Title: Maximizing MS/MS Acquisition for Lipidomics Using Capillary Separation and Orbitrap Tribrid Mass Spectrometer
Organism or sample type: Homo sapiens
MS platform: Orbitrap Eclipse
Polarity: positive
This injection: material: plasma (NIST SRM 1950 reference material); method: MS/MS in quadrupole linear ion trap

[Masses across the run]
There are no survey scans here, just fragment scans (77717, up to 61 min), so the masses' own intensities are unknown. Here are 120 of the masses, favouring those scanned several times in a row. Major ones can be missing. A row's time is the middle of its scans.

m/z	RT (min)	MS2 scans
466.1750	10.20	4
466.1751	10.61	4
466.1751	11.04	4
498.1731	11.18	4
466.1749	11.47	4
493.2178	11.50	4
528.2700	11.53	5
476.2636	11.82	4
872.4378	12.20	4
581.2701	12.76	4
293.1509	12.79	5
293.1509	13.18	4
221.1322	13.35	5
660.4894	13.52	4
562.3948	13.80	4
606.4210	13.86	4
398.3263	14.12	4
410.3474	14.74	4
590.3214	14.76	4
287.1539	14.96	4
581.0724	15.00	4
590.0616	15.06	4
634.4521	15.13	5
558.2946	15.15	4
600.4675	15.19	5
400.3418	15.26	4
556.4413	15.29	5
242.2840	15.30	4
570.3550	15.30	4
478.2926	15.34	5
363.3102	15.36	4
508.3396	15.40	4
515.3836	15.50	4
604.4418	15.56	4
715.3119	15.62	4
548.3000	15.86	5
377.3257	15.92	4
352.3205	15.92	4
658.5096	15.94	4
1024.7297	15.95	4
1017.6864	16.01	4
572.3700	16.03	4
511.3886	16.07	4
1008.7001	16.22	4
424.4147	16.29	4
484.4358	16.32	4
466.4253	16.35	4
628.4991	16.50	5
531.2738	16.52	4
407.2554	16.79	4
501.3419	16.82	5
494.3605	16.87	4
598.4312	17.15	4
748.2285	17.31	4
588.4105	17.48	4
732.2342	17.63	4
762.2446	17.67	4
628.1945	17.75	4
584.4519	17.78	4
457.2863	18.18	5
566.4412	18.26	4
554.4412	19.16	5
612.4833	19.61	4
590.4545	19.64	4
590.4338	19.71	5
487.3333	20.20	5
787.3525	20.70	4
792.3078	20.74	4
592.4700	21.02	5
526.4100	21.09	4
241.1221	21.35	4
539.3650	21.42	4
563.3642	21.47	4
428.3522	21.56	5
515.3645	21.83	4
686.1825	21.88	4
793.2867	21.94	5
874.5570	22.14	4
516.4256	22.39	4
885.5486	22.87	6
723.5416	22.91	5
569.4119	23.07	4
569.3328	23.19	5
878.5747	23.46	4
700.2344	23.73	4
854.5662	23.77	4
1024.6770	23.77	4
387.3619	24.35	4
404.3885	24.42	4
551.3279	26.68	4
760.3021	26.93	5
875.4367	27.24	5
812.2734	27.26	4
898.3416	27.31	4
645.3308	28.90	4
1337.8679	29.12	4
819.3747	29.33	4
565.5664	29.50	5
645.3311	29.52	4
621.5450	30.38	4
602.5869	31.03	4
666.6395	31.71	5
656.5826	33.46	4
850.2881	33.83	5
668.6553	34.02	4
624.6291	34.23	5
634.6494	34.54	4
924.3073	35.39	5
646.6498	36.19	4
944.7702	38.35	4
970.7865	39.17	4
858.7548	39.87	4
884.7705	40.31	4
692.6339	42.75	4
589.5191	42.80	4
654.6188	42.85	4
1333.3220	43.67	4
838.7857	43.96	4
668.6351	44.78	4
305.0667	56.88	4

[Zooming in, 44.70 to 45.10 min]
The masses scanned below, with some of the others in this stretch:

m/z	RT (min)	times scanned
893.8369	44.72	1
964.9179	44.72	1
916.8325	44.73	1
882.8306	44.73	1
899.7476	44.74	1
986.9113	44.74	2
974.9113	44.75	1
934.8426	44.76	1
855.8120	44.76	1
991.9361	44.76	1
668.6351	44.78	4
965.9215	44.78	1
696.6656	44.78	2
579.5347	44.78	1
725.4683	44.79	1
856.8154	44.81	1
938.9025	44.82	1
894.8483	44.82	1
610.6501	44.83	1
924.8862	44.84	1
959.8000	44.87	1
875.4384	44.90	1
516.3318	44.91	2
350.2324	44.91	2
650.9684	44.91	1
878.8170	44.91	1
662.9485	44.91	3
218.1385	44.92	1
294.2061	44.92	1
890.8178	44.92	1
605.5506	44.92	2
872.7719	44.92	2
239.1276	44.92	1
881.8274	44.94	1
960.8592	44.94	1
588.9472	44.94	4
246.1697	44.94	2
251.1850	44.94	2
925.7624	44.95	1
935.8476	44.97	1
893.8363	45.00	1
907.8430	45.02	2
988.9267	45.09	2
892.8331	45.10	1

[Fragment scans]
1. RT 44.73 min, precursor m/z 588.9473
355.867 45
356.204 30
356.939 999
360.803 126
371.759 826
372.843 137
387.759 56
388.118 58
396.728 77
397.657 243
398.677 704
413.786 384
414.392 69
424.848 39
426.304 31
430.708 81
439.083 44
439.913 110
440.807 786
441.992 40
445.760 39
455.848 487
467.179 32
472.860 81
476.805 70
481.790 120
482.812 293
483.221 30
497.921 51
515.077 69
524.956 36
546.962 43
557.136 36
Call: Likely inorganic or metal-containing ion.

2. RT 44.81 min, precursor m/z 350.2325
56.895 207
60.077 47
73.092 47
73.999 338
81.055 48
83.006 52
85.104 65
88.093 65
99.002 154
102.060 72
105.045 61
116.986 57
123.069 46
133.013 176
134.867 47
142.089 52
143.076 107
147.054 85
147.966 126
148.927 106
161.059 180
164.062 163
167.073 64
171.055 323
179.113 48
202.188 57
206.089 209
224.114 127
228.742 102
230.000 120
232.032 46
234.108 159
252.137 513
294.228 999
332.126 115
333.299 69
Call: Best ion formula, uncertain: C20H32NO4+. Some main peaks are unassigned, so the spectrum may be mixed.

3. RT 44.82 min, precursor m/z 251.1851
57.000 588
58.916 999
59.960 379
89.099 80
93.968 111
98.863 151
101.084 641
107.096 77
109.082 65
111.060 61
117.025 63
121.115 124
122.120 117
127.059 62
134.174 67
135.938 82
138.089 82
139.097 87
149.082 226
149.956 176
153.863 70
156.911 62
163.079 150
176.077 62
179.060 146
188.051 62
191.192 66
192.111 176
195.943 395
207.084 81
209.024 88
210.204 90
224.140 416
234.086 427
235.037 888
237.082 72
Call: Mass differences fit C3H9N to 192.111. No confident formula. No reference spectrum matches.

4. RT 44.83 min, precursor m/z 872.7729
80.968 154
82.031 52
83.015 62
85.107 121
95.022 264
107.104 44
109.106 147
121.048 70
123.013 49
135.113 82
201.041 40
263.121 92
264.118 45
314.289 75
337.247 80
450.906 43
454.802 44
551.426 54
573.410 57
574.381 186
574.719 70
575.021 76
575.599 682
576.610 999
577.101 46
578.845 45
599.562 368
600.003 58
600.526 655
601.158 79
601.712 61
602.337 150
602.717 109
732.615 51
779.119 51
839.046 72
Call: Best ion formula, uncertain: C55H102NO6+. A better scan would help confirm this.

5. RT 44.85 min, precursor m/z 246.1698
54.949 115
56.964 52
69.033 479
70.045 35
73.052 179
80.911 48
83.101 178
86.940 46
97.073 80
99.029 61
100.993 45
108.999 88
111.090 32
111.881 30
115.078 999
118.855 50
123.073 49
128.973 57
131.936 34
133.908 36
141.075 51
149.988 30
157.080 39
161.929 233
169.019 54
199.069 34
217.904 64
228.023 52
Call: Best ion formula, uncertain: C12H24NO4+. Some main peaks are unassigned, so the spectrum may be mixed.

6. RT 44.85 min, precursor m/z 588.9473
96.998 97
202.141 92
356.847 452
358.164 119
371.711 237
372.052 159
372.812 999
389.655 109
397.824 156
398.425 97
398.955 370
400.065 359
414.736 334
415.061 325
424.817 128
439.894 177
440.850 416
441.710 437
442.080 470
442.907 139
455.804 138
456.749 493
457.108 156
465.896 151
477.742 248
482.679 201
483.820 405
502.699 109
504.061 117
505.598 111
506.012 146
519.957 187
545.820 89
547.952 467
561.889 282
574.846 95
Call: Likely inorganic or metal-containing ion.

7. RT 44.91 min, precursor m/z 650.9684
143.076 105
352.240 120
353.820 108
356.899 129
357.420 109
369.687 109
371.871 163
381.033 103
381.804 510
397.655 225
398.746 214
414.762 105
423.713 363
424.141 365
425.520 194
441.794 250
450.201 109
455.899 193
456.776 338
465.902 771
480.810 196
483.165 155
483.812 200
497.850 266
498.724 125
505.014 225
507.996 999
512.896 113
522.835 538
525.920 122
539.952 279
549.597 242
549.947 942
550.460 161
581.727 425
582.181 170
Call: Likely inorganic or metal-containing ion.

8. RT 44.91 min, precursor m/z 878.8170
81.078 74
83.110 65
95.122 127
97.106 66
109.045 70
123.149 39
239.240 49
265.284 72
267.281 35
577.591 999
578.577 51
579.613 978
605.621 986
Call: Likely formula C55H104O6 ([M+NH4]+, ion C55H108NO6+). Class: Glycerolipids. A better scan would help confirm this.

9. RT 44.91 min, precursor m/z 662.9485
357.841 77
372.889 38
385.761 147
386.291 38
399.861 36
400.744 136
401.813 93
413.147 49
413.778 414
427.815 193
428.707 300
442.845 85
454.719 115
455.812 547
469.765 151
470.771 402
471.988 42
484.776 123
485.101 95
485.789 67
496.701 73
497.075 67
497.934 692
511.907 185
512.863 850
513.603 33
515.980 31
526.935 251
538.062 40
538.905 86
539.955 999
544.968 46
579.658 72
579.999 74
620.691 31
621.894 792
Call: Likely inorganic or metal-containing ion.

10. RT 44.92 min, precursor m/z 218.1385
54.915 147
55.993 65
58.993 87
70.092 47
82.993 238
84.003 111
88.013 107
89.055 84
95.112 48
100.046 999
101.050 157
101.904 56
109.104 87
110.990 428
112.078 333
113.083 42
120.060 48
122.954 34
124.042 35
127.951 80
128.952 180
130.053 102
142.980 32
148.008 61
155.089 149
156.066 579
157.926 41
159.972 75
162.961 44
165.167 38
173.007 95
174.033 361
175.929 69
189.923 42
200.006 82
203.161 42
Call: Best ion formula, uncertain: C10H20NO4+. Some main peaks are unassigned, so the spectrum may be mixed.

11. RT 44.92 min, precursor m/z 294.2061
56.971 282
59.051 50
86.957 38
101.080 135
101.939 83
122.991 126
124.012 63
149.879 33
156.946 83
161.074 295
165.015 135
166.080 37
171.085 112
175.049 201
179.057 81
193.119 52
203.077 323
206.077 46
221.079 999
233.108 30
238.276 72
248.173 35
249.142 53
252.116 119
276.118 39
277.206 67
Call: Composition C17H28NO3+; not identified further. A better scan would help confirm this. Some main peaks are unassigned, so the spectrum may be mixed.

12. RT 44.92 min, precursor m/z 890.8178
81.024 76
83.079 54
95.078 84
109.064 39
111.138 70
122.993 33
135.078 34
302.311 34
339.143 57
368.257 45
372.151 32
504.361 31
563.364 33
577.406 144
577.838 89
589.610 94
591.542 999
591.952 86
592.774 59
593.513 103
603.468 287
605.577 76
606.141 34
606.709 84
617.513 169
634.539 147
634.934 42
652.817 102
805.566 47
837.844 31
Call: Best ion formula, uncertain: C56H108NO6+.

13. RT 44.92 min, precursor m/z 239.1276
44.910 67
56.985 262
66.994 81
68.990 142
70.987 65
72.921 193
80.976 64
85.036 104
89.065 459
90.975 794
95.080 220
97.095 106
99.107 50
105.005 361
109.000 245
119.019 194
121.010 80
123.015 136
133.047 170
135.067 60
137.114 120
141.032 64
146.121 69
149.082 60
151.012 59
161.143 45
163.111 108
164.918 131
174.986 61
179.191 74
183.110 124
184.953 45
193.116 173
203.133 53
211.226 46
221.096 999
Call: No confident formula. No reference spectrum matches.

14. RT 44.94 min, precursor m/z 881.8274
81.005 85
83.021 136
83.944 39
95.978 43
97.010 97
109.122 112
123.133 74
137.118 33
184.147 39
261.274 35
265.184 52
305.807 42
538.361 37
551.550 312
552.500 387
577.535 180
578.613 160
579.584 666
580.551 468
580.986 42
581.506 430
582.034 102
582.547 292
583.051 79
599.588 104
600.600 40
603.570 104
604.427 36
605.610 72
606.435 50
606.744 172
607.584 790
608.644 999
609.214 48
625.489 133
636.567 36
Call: Best ion formula, uncertain: C54H109N2O6+. Another ion of the same compound would help confirm this.

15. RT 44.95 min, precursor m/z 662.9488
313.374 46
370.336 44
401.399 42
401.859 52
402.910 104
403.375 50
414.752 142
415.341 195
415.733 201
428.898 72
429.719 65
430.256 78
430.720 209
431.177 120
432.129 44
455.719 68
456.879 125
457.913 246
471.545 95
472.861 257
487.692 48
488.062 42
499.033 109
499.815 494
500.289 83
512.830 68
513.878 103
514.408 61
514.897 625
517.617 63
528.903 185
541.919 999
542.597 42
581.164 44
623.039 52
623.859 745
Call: Likely inorganic or metal-containing ion.

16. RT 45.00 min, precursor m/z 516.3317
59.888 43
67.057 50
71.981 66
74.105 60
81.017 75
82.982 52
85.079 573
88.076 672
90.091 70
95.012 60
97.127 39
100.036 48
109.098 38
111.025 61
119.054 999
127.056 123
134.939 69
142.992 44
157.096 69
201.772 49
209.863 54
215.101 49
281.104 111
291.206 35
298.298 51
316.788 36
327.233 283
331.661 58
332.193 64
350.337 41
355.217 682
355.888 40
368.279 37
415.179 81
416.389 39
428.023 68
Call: No confident formula. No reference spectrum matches.

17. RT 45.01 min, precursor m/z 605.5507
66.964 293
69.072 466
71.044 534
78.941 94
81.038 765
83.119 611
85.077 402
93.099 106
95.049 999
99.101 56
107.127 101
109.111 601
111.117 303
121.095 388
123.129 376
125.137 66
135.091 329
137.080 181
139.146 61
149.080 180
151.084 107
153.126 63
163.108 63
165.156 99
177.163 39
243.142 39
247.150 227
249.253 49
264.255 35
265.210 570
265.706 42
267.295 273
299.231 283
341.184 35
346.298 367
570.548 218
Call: Best ion formula, uncertain: C39H73O4+.

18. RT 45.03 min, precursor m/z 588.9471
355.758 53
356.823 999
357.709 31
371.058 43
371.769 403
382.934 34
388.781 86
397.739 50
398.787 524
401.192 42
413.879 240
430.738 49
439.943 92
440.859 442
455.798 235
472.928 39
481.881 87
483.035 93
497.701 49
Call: Likely inorganic or metal-containing ion.

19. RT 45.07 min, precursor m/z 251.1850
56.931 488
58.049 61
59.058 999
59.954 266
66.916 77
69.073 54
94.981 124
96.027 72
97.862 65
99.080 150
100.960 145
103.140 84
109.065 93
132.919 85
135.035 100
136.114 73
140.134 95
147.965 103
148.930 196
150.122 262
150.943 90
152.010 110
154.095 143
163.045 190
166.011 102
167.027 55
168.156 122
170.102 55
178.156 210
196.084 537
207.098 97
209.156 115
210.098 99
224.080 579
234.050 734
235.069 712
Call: No confident formula. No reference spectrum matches.

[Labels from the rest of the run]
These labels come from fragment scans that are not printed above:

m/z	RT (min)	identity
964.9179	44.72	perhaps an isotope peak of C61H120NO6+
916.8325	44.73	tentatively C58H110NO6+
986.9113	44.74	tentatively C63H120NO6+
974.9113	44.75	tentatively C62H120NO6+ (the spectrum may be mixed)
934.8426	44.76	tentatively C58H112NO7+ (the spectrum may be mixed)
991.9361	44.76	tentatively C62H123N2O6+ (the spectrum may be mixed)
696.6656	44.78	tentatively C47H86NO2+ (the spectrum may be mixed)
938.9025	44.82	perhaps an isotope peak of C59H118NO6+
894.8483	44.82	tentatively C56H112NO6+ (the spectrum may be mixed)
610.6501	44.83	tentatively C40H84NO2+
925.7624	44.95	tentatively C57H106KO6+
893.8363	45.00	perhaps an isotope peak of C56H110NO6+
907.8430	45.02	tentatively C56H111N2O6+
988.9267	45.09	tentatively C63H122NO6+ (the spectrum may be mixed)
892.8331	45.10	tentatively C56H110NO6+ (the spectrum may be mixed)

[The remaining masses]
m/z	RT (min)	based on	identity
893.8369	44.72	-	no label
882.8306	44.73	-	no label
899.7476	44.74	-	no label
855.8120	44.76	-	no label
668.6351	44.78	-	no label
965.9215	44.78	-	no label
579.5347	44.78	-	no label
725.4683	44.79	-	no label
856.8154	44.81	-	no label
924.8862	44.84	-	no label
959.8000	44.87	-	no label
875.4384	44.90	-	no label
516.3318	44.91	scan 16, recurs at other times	no label (perhaps background, or a peak's tail)
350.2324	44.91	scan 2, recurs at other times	tentatively C20H32NO4+ (the spectrum may be mixed) (perhaps background, or a peak's tail)
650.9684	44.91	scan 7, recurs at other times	probably an inorganic or metal-containing ion (perhaps background, or a peak's tail)
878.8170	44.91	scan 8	probably C55H104O6 [M+NH4]+
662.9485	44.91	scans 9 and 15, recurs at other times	probably an inorganic or metal-containing ion (perhaps background, or a peak's tail)
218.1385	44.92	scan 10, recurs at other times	tentatively C10H20NO4+ (the spectrum may be mixed) (perhaps background, or a peak's tail)
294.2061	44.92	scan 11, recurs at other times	probably C17H28NO3+ (the spectrum may be mixed) (perhaps background, or a peak's tail)
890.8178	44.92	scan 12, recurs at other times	tentatively C56H108NO6+ (perhaps background, or a peak's tail)
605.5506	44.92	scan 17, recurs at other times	tentatively C39H73O4+ (perhaps background, or a peak's tail)
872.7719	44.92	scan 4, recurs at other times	tentatively C55H102NO6+ (perhaps background, or a peak's tail)
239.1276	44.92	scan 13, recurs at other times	no label (perhaps background, or a peak's tail)
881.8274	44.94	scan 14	tentatively C54H109N2O6+
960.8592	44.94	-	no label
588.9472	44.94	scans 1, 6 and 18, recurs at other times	probably an inorganic or metal-containing ion (perhaps background, or a peak's tail)
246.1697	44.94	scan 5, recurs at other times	tentatively C12H24NO4+ (the spectrum may be mixed) (perhaps background, or a peak's tail)
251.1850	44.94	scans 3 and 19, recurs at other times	no label (perhaps background, or a peak's tail)
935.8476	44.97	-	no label